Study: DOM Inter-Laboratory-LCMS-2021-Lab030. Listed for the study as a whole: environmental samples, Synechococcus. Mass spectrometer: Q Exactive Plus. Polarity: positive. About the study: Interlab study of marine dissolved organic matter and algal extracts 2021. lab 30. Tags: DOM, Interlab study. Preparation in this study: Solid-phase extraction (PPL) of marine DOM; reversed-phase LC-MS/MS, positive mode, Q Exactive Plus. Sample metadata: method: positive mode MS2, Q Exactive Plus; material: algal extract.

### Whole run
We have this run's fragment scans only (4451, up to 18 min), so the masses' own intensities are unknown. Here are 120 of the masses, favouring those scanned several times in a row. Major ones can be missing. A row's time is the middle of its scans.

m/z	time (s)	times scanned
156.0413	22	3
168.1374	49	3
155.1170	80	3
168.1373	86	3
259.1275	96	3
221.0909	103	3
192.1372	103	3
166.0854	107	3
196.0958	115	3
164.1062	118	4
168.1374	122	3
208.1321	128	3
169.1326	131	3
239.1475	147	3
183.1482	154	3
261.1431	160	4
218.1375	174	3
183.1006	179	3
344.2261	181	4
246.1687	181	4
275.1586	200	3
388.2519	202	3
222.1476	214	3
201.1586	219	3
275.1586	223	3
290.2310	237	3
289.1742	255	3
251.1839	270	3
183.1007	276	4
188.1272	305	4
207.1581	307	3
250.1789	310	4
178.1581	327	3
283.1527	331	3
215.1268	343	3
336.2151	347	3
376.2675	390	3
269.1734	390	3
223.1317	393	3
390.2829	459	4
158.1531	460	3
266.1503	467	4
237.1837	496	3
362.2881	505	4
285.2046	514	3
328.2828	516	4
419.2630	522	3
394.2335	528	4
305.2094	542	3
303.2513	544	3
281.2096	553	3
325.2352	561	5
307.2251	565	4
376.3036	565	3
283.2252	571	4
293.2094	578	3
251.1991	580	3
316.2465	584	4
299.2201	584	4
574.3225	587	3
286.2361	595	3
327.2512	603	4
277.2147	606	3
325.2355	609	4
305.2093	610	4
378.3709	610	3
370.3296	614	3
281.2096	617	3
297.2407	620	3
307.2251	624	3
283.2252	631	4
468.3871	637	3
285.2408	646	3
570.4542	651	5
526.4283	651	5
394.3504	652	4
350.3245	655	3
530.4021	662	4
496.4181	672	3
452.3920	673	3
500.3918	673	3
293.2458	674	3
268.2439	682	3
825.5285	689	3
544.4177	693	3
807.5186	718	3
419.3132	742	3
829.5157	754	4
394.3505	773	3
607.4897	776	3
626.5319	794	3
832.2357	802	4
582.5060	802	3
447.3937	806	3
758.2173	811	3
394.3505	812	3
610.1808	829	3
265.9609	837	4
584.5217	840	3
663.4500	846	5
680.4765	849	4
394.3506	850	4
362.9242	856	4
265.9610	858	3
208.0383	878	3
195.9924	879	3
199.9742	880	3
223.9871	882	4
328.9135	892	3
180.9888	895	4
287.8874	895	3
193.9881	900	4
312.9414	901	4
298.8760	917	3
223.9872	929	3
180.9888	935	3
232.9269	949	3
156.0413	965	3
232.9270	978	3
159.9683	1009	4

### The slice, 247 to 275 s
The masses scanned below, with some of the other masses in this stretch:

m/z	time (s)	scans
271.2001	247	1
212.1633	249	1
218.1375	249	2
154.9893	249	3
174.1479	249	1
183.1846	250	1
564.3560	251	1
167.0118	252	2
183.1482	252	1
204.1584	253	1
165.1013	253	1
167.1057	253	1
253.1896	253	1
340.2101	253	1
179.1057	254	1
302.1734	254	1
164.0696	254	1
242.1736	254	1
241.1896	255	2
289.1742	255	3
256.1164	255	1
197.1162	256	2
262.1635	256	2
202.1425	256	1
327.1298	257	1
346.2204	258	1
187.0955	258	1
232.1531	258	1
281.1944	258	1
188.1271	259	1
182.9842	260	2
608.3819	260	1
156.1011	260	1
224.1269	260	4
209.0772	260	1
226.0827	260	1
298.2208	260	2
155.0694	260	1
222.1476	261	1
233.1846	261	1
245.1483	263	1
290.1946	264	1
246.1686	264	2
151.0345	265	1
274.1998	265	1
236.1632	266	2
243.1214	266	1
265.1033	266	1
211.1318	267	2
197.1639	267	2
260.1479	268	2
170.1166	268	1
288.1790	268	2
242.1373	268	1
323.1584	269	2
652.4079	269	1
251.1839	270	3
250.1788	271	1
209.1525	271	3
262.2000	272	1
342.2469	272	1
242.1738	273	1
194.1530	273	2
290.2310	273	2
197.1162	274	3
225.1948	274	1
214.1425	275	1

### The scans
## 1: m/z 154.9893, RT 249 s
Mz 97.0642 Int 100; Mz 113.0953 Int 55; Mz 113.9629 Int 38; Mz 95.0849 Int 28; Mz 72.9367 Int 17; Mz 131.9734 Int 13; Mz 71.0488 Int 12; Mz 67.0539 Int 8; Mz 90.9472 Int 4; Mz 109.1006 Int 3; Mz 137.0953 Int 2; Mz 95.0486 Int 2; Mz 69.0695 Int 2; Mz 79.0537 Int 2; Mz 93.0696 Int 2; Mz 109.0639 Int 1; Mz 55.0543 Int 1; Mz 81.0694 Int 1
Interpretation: Likely iron adduct ion: FeC4H7N2O+. This scan alone may not settle the call. Estimated probability 0.87.

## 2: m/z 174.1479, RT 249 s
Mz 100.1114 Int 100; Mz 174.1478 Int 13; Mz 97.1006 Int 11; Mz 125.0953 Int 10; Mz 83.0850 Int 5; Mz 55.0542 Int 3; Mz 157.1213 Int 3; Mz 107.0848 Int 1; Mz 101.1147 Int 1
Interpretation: Ion C9H20NO2+, likely [M+H]+ of C9H19NO2; structure open. Estimated probability 0.98.
Peaks:
m/z 83.0850 C6H11+ (C3H9NO2 lost)
m/z 97.1006 C7H13+ (C2H7NO2 lost)
m/z 100.1114 C6H14N+ (C3H6O2 lost)
m/z 125.0953 C8H13O+
m/z 174.1478 C9H20NO2+ (precursor)

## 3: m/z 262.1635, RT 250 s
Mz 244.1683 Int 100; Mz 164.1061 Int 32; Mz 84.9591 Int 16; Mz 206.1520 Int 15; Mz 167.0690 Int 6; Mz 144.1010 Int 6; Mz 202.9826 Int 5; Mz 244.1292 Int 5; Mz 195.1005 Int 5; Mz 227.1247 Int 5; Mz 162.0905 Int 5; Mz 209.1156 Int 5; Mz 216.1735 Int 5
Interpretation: Composition C12H24NO5+; not identified further. This scan alone may not settle the call.

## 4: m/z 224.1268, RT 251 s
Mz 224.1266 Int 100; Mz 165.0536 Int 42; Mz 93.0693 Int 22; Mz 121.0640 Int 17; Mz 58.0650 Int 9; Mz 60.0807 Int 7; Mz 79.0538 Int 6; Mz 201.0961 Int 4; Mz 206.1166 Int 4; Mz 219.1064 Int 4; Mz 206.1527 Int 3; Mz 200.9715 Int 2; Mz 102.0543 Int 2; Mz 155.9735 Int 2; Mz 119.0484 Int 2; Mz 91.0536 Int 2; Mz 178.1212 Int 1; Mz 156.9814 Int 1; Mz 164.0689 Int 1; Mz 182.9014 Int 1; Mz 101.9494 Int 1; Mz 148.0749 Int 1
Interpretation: Composition C12H18NO3+; not identified further. Estimated probability 1.00.
Peaks:
m/z 58.0650 C3H8N+ (C9H10O3 lost)
m/z 60.0807 C3H10N+ (C9H8O3 lost)
m/z 79.0538 C6H7+ (C6H11NO3 lost)
m/z 93.0693 C7H9+ (C5H9NO3 lost)
m/z 102.0543 C4H8NO2+ (C8H10O lost)
m/z 121.0640 C8H9O+ (C4H9NO2 lost)
m/z 165.0536 C9H9O3+ (C3H9N lost)
m/z 206.1166 C12H16NO2+ (H2O lost)
m/z 224.1266 C12H18NO3+ (precursor)

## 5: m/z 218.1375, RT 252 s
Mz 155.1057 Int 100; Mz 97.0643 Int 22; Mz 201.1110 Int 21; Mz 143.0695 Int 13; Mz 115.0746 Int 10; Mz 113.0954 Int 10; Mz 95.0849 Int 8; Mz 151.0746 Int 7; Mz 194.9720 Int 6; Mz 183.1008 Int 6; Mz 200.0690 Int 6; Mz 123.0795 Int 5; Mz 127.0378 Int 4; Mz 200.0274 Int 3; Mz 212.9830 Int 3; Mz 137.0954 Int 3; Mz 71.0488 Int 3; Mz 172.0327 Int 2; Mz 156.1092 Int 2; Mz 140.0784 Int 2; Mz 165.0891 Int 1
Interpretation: Composition C10H20NO4+; not identified further. Estimated probability 1.00.
Peaks:
m/z 95.0849 C7H11+ (C3H9NO4 lost)
m/z 97.0643 C6H9O+ (C4H11NO3 lost)
m/z 113.0954 C7H13O+ (C3H7NO3 lost)
m/z 115.0746 C6H11O2+ (C4H9NO2 lost)
m/z 123.0795 C8H11O+
m/z 143.0695 C7H11O3+ (C3H9NO lost)
m/z 151.0746 C9H11O2+
m/z 155.1057 C9H15O2+ (CH5NO2 lost)
m/z 183.1008 C10H15O3+ (H2O + NH3 lost)
m/z 201.1110 C10H17O4+ (NH3 lost)

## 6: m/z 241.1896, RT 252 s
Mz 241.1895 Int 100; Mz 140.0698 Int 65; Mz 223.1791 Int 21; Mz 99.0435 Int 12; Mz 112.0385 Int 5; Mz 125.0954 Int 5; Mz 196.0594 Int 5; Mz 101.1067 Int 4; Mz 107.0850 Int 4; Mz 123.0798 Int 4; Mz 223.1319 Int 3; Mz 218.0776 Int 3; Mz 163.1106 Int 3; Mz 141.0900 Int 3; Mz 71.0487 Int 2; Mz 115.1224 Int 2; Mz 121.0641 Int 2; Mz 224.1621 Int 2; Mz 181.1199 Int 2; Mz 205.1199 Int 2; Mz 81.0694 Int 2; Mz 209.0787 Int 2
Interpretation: Best ion formula, uncertain: C13H25N2O2+. Estimated probability 0.79.
Peaks:
m/z 99.0435 C5H7O2+ (C8H18N2 lost)
m/z 101.1067 C5H13N2+ (C8H12O2 lost)
m/z 107.0850 C8H11+ (C5H14N2O2 lost)
m/z 112.0385 C5H6NO2+ (C8H19N lost)
m/z 123.0798 C8H11O+ (C5H14N2O lost)
m/z 125.0954 C8H13O+ (C5H12N2O lost)
m/z 140.0698 C7H10NO2+ (C6H15N lost)
m/z 163.1106 C11H15O+
m/z 223.1791 C13H23N2O+ (H2O lost)
m/z 241.1895 C13H25N2O2+ (precursor)

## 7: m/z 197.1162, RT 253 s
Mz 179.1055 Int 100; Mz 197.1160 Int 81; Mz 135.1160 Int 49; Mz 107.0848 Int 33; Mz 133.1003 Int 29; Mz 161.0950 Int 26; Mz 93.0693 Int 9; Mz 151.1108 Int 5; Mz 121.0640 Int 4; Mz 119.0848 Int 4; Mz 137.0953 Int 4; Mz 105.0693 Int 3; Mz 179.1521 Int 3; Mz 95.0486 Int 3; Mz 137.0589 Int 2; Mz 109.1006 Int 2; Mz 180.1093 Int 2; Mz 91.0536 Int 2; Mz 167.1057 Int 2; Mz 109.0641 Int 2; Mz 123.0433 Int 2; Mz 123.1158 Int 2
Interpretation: Putatively Loliolide (C11H16O3, [M+H]+): CC1(C)CC(O)CC2(C)OC(=O)C=C12 No standard was run, so an isomer is possible.
Peaks:
m/z 91.0536 C7H7+ (C4H10O3 lost)
m/z 93.0693 C7H9+ (C4H8O3 lost)
m/z 95.0486 C6H7O+ (C5H10O2 lost)
m/z 105.0693 C8H9+ (C3H8O3 lost)
m/z 107.0848 C8H11+ (C3H6O3 lost)
m/z 109.0641 C7H9O+ (C4H8O2 lost)
m/z 109.1006 C8H13+ (C3H4O3 lost)
m/z 119.0848 C9H11+ (C2H6O3 lost)
m/z 121.0640 C8H9O+ (C3H8O2 lost)
m/z 123.0433 C7H7O2+ (C4H10O lost)
m/z 123.1158 C9H15+ (C2H2O3 lost)
m/z 133.1003 C10H13+ (CH2O2 + H2O lost)
m/z 135.1160 C10H15+ (CH2O3 lost)
m/z 137.0589 C8H9O2+ (C3H8O lost)
m/z 137.0953 C9H13O+ (C2H4O2 lost)
m/z 151.1108 C10H15O+ (CH2O2 lost)
m/z 161.0950 C11H13O+ (2 H2O lost)
m/z 179.1055 C11H15O2+ (H2O lost)
m/z 197.1160 C11H17O3+ (precursor)

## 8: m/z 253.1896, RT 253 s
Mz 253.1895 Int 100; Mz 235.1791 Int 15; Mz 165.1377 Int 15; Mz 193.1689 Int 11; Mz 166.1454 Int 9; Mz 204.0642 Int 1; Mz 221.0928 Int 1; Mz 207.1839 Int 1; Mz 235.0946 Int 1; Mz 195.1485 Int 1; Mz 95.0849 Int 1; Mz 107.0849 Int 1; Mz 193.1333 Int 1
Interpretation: Best ion formula, uncertain: C14H25N2O2+. Estimated probability 0.69.
Peaks:
m/z 165.1377 C10H17N2+ (C4H8O2 lost)
m/z 193.1689 C12H21N2+ (C2H4O2 lost)
m/z 207.1839 C13H23N2+ (CH2O2 lost)
m/z 235.1791 C14H23N2O+ (H2O lost)
m/z 253.1895 C14H25N2O2+ (precursor)

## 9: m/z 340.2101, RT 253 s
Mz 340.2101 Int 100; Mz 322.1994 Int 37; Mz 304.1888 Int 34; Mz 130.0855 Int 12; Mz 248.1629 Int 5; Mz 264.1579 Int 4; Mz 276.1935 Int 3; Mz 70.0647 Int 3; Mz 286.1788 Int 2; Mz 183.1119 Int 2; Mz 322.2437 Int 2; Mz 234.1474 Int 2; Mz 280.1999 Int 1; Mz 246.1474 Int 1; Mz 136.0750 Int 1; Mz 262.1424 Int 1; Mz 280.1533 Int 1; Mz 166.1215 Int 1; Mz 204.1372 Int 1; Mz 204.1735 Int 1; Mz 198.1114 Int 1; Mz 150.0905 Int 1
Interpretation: Ion C18H30NO5+, likely [M+H]+ of C18H29NO5; structure open. Estimated probability 0.96.
Peaks:
m/z 70.0647 C4H8N+
m/z 130.0855 C6H12NO2+
m/z 234.1474 C14H20NO2+ (C4H10O3 lost)
m/z 248.1629 C15H22NO2+ (C3H8O3 lost)
m/z 264.1579 C15H22NO3+ (C3H8O2 lost)
m/z 276.1935 C17H26NO2+ (CH2O2 + H2O lost)
m/z 286.1788 C18H24NO2+ (3 H2O lost)
m/z 304.1888 C18H26NO3+ (2 H2O lost)
m/z 322.1994 C18H28NO4+ (H2O lost)
m/z 340.2101 C18H30NO5+ (precursor)

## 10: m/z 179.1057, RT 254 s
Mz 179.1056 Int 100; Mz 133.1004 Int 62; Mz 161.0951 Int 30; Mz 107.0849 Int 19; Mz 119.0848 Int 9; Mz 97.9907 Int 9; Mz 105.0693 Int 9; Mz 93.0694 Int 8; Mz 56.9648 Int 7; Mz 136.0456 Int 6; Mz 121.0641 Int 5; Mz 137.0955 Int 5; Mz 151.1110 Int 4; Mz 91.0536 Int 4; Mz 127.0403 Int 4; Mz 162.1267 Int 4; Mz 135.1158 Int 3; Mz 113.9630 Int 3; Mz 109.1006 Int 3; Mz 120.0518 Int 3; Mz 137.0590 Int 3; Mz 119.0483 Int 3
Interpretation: Comes out with scan 7, and the two masses fit one molecule, C11H16O3, as [M+H]+ there and [M+H-H2O]+ here. That would make the ion C11H15O2+.
Peaks:
m/z 91.0536 C7H7+ (C4H8O2 lost)
m/z 93.0694 C7H9+ (C4H6O2 lost)
m/z 105.0693 C8H9+ (C3H6O2 lost)
m/z 107.0849 C8H11+ (C3H4O2 lost)
m/z 109.1006 C8H13+ (C3H2O2 lost)
m/z 119.0483 C8H7O+ (C3H8O lost)
m/z 119.0848 C9H11+ (C2H4O2 lost)
m/z 121.0641 C8H9O+ (C3H6O lost)
m/z 133.1004 C10H13+ (CH2O2 lost)
m/z 135.1158 C10H15+ (CO2 lost)
m/z 137.0590 C8H9O2+ (C3H6 lost)
m/z 137.0955 C9H13O+ (C2H2O lost)
m/z 151.1110 C10H15O+ (CO lost)
m/z 161.0951 C11H13O+ (H2O lost)
m/z 179.1056 C11H15O2+ (precursor)

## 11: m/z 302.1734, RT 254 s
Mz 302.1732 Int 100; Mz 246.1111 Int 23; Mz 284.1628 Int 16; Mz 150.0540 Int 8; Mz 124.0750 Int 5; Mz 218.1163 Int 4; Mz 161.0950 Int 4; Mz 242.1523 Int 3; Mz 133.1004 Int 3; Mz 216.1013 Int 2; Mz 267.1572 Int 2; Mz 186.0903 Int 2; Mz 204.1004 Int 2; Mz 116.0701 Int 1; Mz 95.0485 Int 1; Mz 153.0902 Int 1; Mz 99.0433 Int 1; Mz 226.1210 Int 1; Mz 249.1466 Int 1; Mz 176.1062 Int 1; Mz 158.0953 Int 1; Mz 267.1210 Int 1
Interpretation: Ion C18H24NO3+, likely [M+H]+ of C18H23NO3; structure open. Estimated probability 0.95.
Peaks:
m/z 95.0485 C6H7O+
m/z 99.0433 C5H7O2+
m/z 116.0701 C5H10NO2+ (C13H14O lost)
m/z 124.0750 C7H10NO+ (C11H14O2 lost)
m/z 133.1004 C10H13+ (C8H11NO3 lost)
m/z 150.0540 C8H8NO2+ (C10H16O lost)
m/z 153.0902 C9H13O2+ (C9H11NO lost)
m/z 161.0950 C11H13O+ (C7H11NO2 lost)
m/z 186.0903 C12H12NO+ (C6H12O2 lost)
m/z 204.1004 C12H14NO2+ (C6H10O lost)
m/z 216.1013 C13H14NO2+ (C5H10O lost)
m/z 218.1163 C13H16NO2+ (C5H8O lost)
m/z 226.1210 C15H16NO+ (C3H8O2 lost)
m/z 242.1523 C16H20NO+ (C2H4O2 lost)
m/z 246.1111 C14H16NO3+ (C4H8 lost)
m/z 284.1628 C18H22NO2+ (H2O lost)
m/z 302.1732 C18H24NO3+ (precursor)

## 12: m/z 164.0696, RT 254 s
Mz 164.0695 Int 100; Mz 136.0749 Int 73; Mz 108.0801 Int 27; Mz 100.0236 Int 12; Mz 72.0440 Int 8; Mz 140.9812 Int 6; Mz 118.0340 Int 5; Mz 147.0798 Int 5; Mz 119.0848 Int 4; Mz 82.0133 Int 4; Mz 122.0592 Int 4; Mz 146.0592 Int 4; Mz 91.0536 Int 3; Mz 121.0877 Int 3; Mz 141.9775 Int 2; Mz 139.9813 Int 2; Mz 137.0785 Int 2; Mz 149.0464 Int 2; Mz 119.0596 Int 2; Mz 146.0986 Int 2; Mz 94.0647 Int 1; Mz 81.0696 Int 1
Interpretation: Composition C9H10NO2+; not identified further. This scan alone may not settle the call. Estimated probability 0.98.
Peaks:
m/z 72.0440 C3H6NO+ (C6H4O lost)
m/z 108.0801 C7H10N+ (C2O2 lost)
m/z 122.0592 C7H8NO+ (C2H2O lost)
m/z 136.0749 C8H10NO+ (CO lost)
m/z 146.0592 C9H8NO+ (H2O lost)
m/z 164.0695 C9H10NO2+ (precursor)

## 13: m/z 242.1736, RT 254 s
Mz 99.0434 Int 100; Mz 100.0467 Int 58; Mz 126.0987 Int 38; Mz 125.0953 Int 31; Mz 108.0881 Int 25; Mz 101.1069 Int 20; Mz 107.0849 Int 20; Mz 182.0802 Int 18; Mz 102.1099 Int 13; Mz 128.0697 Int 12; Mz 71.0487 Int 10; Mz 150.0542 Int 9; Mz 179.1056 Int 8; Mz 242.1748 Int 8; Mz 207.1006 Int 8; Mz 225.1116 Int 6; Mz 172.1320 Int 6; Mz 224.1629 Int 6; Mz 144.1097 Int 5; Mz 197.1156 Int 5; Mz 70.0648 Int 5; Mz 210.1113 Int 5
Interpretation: Best ion formula, uncertain: C13H24NO3+. Estimated probability 0.65.
Peaks:
m/z 70.0648 C4H8N+ (C9H16O3 lost)
m/z 71.0487 C4H7O+ (C9H17NO2 lost)
m/z 99.0434 C5H7O2+ (C8H17NO lost)
m/z 107.0849 C8H11+ (C5H13NO3 lost)
m/z 125.0953 C8H13O+ (C5H11NO2 lost)
m/z 128.0697 C6H10NO2+ (C7H14O lost)
m/z 172.1320 C9H18NO2+ (C4H6O lost)
m/z 179.1056 C11H15O2+
m/z 197.1156 C11H17O3+ (C2H7N lost)
m/z 224.1629 C13H22NO2+ (H2O lost)
m/z 242.1748 C13H24NO3+ (precursor)

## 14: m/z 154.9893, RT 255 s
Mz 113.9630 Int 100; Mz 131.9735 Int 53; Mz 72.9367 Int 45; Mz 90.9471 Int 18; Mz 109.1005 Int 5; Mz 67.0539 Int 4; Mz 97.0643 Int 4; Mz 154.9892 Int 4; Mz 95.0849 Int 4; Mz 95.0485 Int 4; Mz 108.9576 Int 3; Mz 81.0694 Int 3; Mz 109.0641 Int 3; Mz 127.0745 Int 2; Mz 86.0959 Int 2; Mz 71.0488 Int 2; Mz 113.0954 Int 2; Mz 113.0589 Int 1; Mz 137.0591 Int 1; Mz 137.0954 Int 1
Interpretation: Reads as inorganic or metal-containing ion. Estimated probability 0.80.

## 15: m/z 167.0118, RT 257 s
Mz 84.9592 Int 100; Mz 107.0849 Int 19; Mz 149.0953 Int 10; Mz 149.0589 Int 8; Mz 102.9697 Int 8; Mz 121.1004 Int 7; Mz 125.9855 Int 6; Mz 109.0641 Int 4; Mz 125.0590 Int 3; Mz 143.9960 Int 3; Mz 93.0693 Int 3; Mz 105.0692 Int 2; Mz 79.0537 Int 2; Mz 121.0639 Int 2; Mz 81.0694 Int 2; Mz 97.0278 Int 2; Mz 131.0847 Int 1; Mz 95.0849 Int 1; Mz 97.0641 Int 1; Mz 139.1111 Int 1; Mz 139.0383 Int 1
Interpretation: Likely calcium adduct ion: CaC5H7N2O2+. Estimated probability 0.54.

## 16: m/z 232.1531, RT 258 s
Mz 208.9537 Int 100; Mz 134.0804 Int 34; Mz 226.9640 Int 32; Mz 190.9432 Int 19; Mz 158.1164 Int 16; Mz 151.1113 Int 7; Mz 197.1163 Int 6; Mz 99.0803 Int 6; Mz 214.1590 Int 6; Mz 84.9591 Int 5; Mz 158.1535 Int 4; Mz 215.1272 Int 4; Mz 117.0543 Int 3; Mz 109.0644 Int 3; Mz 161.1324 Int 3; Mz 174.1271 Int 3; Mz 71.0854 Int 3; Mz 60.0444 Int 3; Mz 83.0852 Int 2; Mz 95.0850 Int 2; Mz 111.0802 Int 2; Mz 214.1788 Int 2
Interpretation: Best ion formula, uncertain: C11H22NO4+.

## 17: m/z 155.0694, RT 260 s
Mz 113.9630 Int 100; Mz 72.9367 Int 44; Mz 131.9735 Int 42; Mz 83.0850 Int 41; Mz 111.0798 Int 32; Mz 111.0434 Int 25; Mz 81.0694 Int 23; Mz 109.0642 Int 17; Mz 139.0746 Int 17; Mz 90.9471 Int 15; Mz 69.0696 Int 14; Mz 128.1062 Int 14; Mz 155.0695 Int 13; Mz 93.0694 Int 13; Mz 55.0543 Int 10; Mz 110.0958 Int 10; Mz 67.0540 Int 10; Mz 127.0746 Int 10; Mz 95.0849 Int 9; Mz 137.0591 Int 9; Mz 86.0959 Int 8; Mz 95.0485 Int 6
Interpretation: Composition C8H11O3+; not identified further. Some main peaks are unassigned, so the spectrum may be mixed.

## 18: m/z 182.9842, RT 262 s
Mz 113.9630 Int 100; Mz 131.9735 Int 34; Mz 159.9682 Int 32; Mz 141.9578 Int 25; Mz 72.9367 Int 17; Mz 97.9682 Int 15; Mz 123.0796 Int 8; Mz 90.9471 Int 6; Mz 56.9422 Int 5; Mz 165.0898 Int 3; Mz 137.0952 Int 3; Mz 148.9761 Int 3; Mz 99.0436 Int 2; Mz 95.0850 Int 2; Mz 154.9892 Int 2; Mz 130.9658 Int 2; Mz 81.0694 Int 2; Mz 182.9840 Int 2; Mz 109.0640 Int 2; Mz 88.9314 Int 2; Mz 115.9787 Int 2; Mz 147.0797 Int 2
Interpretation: Reads as inorganic or metal-containing ion. Estimated probability 0.80.

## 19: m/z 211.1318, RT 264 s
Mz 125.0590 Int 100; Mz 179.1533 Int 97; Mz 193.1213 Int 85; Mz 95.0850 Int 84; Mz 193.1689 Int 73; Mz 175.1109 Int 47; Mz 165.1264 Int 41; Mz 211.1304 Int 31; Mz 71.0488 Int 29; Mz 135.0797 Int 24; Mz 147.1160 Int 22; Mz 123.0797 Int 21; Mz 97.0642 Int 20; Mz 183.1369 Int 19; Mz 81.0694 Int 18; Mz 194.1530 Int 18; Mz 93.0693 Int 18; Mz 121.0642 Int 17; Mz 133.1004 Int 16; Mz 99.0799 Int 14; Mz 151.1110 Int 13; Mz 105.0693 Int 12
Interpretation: Composition C12H19O3+; not identified further. Estimated probability 1.00.
Peaks:
m/z 71.0488 C4H7O+ (C8H12O2 lost)
m/z 81.0694 C6H9+ (C6H10O3 lost)
m/z 93.0693 C7H9+ (C5H10O3 lost)
m/z 95.0850 C7H11+ (C5H8O3 lost)
m/z 97.0642 C6H9O+ (C6H10O2 lost)
m/z 99.0799 C6H11O+ (C6H8O2 lost)
m/z 105.0693 C8H9+ (C4H10O3 lost)
m/z 121.0642 C8H9O+ (C4H10O2 lost)
m/z 123.0797 C8H11O+ (C4H8O2 lost)
m/z 125.0590 C7H9O2+ (C5H10O lost)
m/z 133.1004 C10H13+ (C2H6O3 lost)
m/z 135.0797 C9H11O+ (C3H8O2 lost)
m/z 147.1160 C11H15+ (CH2O2 + H2O lost)
m/z 151.1110 C10H15O+ (C2H4O2 lost)
m/z 165.1264 C11H17O+ (CH2O2 lost)
m/z 175.1109 C12H15O+ (2 H2O lost)
m/z 183.1369 C11H19O2+ (CO lost)
m/z 193.1213 C12H17O2+ (H2O lost)
m/z 211.1304 C12H19O3+ (precursor)

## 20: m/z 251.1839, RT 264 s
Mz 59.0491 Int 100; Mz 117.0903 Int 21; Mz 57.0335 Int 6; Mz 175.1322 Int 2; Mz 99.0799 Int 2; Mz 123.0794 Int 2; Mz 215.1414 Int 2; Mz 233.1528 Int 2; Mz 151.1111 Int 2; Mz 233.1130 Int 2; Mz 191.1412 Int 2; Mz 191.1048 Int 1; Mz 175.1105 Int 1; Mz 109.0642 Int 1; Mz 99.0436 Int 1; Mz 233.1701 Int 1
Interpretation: Tentatively Tetrapropylene glycol, CC(O)COC(C)COC(C)COC(C)CO (C12H26O5, [M+H]+). Estimated probability 0.53. Class: Organooxygen compounds.
Peaks:
m/z 57.0335 C3H5O+
m/z 59.0491 C3H7O+ (C9H20O4 lost)
m/z 117.0903 C6H13O2+ (C6H14O3 lost)
Structure candidates for C12H26O5 [M+H]+, most likely first:
Tetrapropylene glycol, CC(O)COC(C)COC(C)COC(C)CO: 0.53
CC(O)COCC(C)OC(C)COCC(C)O: 0.07
1-[2-[2-(2-hydroxypropoxy)propoxy]propoxy]propan-2-ol, CC(O)COCC(C)OCC(C)OCC(C)O: 0.06
3-[3-[3-(3-hydroxypropoxy)propoxy]propoxy]propan-1-ol, OCCCOCCCOCCCOCCCO: 0.04
none of these: 0.30

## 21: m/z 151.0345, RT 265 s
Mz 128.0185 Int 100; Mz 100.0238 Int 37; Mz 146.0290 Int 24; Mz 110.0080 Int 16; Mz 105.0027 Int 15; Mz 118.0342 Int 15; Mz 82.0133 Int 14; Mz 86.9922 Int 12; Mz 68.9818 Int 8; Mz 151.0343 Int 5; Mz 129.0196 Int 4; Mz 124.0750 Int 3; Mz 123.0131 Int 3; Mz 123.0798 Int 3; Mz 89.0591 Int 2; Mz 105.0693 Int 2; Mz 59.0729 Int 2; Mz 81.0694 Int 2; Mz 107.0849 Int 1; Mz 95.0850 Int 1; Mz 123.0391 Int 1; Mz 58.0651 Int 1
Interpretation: Likely magnesium adduct ion: MgC5H7N2O2+. Estimated probability 0.79.

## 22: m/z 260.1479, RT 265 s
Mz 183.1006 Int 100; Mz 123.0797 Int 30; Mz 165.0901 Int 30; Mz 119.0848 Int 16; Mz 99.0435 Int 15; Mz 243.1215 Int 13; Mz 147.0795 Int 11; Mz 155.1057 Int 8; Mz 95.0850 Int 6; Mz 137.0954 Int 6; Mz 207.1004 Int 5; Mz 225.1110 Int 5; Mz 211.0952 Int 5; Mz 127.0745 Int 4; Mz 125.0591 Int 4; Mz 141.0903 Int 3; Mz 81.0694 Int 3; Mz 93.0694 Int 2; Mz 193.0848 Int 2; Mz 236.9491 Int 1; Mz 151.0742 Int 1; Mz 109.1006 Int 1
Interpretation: Composition C12H22NO5+; not identified further. Estimated probability 1.00.
Peaks:
m/z 95.0850 C7H11+ (C5H11NO5 lost)
m/z 99.0435 C5H7O2+ (C7H15NO3 lost)
m/z 119.0848 C9H11+
m/z 123.0797 C8H11O+ (C4H11NO4 lost)
m/z 127.0745 C7H11O2+ (C5H11NO3 lost)
m/z 137.0954 C9H13O+ (C3H9NO4 lost)
m/z 147.0795 C10H11O+
m/z 155.1057 C9H15O2+ (C3H7NO3 lost)
m/z 165.0901 C10H13O2+
m/z 183.1006 C10H15O3+ (C2H7NO2 lost)
m/z 207.1004 C12H15O3+ (2 H2O + NH3 lost)
m/z 211.0952 C11H15O4+
m/z 225.1110 C12H17O4+ (H2O + NH3 lost)
m/z 243.1215 C12H19O5+ (NH3 lost)

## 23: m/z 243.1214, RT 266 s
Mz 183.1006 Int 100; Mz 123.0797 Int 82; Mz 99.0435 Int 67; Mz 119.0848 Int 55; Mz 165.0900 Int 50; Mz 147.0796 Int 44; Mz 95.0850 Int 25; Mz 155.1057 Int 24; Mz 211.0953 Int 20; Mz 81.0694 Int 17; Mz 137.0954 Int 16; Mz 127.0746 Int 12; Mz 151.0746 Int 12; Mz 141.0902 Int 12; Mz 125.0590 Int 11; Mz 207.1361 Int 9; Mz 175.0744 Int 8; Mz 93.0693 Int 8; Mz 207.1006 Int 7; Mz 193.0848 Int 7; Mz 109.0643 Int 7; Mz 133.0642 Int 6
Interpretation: Ion C12H19O5+, likely [M+H]+ of C12H18O5; structure open. Estimated probability 0.87.
Peaks:
m/z 81.0694 C6H9+ (C6H10O5 lost)
m/z 93.0693 C7H9+ (C5H10O5 lost)
m/z 95.0850 C7H11+ (C5H8O5 lost)
m/z 99.0435 C5H7O2+ (C7H12O3 lost)
m/z 109.0643 C7H9O+ (C5H10O4 lost)
m/z 119.0848 C9H11+ (C3H8O5 lost)
m/z 123.0797 C8H11O+ (C4H8O4 lost)
m/z 125.0590 C7H9O2+ (C5H10O3 lost)
m/z 127.0746 C7H11O2+ (C5H8O3 lost)
m/z 133.0642 C9H9O+
m/z 137.0954 C9H13O+ (C3H6O4 lost)
m/z 141.0902 C8H13O2+ (C4H6O3 lost)
m/z 147.0796 C10H11O+
m/z 151.0746 C9H11O2+ (C3H8O3 lost)
m/z 155.1057 C9H15O2+ (C3H4O3 lost)
m/z 165.0900 C10H13O2+ (C2H6O3 lost)
m/z 175.0744 C11H11O2+
m/z 183.1006 C10H15O3+ (C2H4O2 lost)
m/z 193.0848 C11H13O3+
m/z 207.1006 C12H15O3+ (2 H2O lost)
m/z 211.0953 C11H15O4+ (CH4O lost)

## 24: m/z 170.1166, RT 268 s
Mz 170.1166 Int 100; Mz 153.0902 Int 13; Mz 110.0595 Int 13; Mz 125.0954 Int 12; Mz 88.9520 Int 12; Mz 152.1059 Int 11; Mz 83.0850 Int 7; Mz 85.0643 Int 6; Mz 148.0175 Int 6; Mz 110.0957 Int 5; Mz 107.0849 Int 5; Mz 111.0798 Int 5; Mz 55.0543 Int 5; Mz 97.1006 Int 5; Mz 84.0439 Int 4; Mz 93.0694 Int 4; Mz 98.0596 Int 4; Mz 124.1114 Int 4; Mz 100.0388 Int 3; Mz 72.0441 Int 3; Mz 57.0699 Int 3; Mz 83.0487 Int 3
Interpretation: Composition C9H16NO2+; not identified further. Estimated probability 1.00.
Peaks:
m/z 55.0543 C4H7+ (C5H9NO2 lost)
m/z 57.0699 C4H9+ (C5H7NO2 lost)
m/z 72.0441 C3H6NO+ (C6H10O lost)
m/z 83.0487 C5H7O+ (C4H9NO lost)
m/z 83.0850 C6H11+ (C3H5NO2 lost)
m/z 84.0439 C4H6NO+ (C5H10O lost)
m/z 85.0643 C5H9O+ (C4H7NO lost)
m/z 93.0694 C7H9+ (C2H7NO2 lost)
m/z 97.1006 C7H13+ (C2H3NO2 lost)
m/z 98.0596 C5H8NO+ (C4H8O lost)
m/z 100.0388 C4H6NO2+ (C5H10 lost)
m/z 107.0849 C8H11+ (CH5NO2 lost)
m/z 110.0595 C6H8NO+ (C3H8O lost)
m/z 110.0957 C7H12N+ (C2H4O2 lost)
m/z 111.0798 C7H11O+ (C2H5NO lost)
m/z 124.1114 C8H14N+ (CH2O2 lost)
m/z 125.0954 C8H13O+ (CH3NO lost)
m/z 152.1059 C9H14NO+ (H2O lost)
m/z 153.0902 C9H13O2+ (NH3 lost)
m/z 170.1166 C9H16NO2+ (precursor)

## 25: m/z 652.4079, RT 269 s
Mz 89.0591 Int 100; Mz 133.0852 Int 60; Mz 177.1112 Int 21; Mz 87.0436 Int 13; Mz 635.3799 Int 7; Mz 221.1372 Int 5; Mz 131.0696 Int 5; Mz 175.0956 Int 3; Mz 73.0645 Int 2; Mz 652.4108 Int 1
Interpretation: [M+NH4]+ of C28H58O15. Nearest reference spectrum HO-PEG14-OH, OCCOCCOCCOCCOCCOCCOCCOCCOCCOCCOCCOCCOCCOCCO; the fit is partial, so an isomer is as likely.
Peaks:
m/z 73.0645 C4H9O+
m/z 87.0436 C4H7O2+
m/z 89.0591 C4H9O2+
m/z 131.0696 C6H11O3+
m/z 133.0852 C6H13O3+
m/z 175.0956 C8H15O4+
m/z 177.1112 C8H17O4+
m/z 221.1372 C10H21O5+
m/z 652.4108 C28H62NO15+ (precursor)

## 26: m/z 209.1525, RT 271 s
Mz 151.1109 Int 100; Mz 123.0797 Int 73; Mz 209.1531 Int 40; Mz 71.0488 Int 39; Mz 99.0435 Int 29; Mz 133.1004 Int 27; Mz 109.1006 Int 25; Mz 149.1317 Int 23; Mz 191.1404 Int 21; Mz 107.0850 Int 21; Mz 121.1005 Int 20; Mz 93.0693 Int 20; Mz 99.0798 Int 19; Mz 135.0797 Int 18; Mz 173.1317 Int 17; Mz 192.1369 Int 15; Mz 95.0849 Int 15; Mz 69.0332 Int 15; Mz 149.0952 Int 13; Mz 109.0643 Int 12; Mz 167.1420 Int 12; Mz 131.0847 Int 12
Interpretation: Composition C13H21O2+; not identified further. Estimated probability 1.00.
Peaks:
m/z 69.0332 C4H5O+ (C9H16O lost)
m/z 71.0488 C4H7O+ (C9H14O lost)
m/z 93.0693 C7H9+ (C6H12O2 lost)
m/z 95.0849 C7H11+ (C6H10O2 lost)
m/z 99.0435 C5H7O2+ (C8H14 lost)
m/z 99.0798 C6H11O+ (C7H10O lost)
m/z 107.0850 C8H11+ (C5H10O2 lost)
m/z 109.0643 C7H9O+ (C6H12O lost)
m/z 109.1006 C8H13+ (C5H8O2 lost)
m/z 121.1005 C9H13+ (C4H8O2 lost)
m/z 123.0797 C8H11O+ (C5H10O lost)
m/z 131.0847 C10H11+
m/z 133.1004 C10H13+ (C3H8O2 lost)
m/z 135.0797 C9H11O+ (C4H10O lost)
m/z 149.0952 C10H13O+ (C3H8O lost)
m/z 149.1317 C11H17+ (C2H4O2 lost)
m/z 151.1109 C10H15O+ (C3H6O lost)
m/z 167.1420 C11H19O+ (C2H2O lost)
m/z 173.1317 C13H17+ (2 H2O lost)
m/z 209.1531 C13H21O2+ (precursor)

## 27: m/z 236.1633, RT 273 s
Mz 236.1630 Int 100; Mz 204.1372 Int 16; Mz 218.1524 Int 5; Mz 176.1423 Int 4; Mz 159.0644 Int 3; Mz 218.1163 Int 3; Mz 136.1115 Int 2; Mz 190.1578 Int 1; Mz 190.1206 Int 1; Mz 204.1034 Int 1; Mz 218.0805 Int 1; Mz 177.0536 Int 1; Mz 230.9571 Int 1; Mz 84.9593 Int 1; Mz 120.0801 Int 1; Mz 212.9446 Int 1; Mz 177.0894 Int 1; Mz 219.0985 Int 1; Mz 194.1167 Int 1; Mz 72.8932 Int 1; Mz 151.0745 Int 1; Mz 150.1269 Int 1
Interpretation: Composition C14H22NO2+; not identified further. Estimated probability 0.98.
Peaks:
m/z 120.0801 C8H10N+ (C6H12O2 lost)
m/z 136.1115 C9H14N+ (C5H8O2 lost)
m/z 151.0745 C9H11O2+ (C5H11N lost)
m/z 176.1423 C12H18N+ (C2H4O2 lost)
m/z 177.0894 C11H13O2+ (C3H9N lost)
m/z 190.1206 C12H16NO+ (C2H6O lost)
m/z 190.1578 C13H20N+ (CH2O2 lost)
m/z 194.1167 C11H16NO2+ (C3H6 lost)
m/z 204.1372 C13H18NO+ (CH4O lost)
m/z 218.1524 C14H20NO+ (H2O lost)
m/z 236.1630 C14H22NO2+ (precursor)

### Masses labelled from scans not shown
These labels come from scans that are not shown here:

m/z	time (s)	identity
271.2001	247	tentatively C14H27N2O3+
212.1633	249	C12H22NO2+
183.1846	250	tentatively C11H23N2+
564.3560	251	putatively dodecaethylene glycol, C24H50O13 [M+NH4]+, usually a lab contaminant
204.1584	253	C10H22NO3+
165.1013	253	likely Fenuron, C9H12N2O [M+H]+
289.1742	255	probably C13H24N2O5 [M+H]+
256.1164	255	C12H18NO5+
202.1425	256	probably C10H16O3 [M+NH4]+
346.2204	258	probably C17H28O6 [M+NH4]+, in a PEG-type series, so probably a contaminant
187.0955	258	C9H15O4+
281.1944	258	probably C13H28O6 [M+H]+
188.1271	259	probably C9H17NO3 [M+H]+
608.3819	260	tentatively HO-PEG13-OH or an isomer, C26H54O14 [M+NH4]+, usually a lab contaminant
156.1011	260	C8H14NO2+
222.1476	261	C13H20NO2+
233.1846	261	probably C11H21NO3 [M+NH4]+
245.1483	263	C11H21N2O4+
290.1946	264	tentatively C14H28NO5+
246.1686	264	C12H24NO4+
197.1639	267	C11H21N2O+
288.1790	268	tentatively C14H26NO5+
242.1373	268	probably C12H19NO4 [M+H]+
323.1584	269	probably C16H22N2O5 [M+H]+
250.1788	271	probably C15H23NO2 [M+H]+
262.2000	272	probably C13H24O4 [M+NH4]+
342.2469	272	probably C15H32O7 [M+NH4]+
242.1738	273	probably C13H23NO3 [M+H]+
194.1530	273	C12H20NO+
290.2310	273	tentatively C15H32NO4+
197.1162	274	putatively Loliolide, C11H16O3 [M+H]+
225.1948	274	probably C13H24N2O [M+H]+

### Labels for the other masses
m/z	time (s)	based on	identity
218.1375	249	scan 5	C10H20NO4+
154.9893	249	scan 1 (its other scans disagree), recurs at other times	probably an iron adduct ion (perhaps background, or a peak's tail)
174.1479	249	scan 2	probably C9H19NO2 [M+H]+
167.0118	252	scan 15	probably a calcium adduct ion
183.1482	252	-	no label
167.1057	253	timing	probably [M+H-H2O]+ of the molecule that gives 202.1425 (C10H16O3)
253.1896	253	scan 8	tentatively C14H25N2O2+
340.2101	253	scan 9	probably C18H29NO5 [M+H]+
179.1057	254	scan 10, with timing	probably [M+H-H2O]+ of the molecule that gives 197.1162 (putatively Loliolide)
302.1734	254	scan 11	probably C18H23NO3 [M+H]+
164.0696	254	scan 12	probably C9H10NO2+
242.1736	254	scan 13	tentatively C13H24NO3+
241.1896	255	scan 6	tentatively C13H25N2O2+
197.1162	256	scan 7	putatively Loliolide, C11H16O3 [M+H]+
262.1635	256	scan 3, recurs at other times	probably C12H24NO5+ (perhaps background, or a peak's tail)
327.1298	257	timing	probably [M+K]+ of the molecule that gives 289.1742 (C13H24N2O5)
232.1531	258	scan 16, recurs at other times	tentatively C11H22NO4+ (perhaps background, or a peak's tail)
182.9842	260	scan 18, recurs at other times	probably an inorganic or metal-containing ion (perhaps background, or a peak's tail)
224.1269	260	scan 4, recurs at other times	C12H18NO3+ (perhaps background, or a peak's tail)
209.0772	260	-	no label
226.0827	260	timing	probably [M+K]+ of the molecule that gives 188.1271 (C9H17NO3)
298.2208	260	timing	probably [M+NH4]+ of the molecule that gives 281.1944 (C13H28O6)
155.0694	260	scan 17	probably C8H11O3+ (the spectrum may be mixed)
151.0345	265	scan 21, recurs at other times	probably a magnesium adduct ion (perhaps background, or a peak's tail)
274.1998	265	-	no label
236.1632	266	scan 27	C14H22NO2+
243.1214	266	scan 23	probably C12H18O5 [M+H]+
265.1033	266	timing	probably [M+Na]+ of the molecule that gives 243.1214 (C12H18O5)
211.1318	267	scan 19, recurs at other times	C12H19O3+ (perhaps background, or a peak's tail)
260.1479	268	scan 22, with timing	probably [M+NH4]+ of the molecule that gives 243.1214 (C12H18O5)
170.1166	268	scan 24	C9H16NO2+, in a PEG-type series, so probably a contaminant
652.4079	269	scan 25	tentatively HO-PEG14-OH or an isomer, C28H58O15 [M+NH4]+, usually a lab contaminant
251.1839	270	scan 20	tentatively Tetrapropylene glycol, C12H26O5 [M+H]+, usually a lab contaminant
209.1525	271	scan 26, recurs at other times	C13H21O2+ (perhaps background, or a peak's tail)
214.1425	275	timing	probably [M+NH4]+ of the molecule that gives 197.1162 (putatively Loliolide)

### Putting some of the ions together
- At 255 s, 2 masses probably come from one molecule, C13H24N2O5: 289.1742 [M+H]+ and 327.1298 [M+K]+.
- At 256 s, 2 masses probably come from one molecule, putatively Loliolide (C11H16O3): 197.1162 [M+H]+ and 179.1057 [M+H-H2O]+.
- At 256 s, 2 masses probably come from one molecule, C10H16O3: 202.1425 [M+NH4]+ and 167.1057 [M+H-H2O]+.
- At 258 s, 2 masses probably come from one molecule, C13H28O6: 281.1944 [M+H]+ and 298.2208 [M+NH4]+.
- At 259 s, 2 masses probably come from one molecule, C9H17NO3: 188.1271 [M+H]+ and 226.0827 [M+K]+.
- At 266 s, 3 masses probably come from one molecule, C12H18O5: 243.1214 [M+H]+, 265.1033 [M+Na]+ and 260.1479 [M+NH4]+.
- At 274 s, 2 masses probably come from one molecule, putatively Loliolide (C11H16O3): 197.1162 [M+H]+ and 214.1425 [M+NH4]+.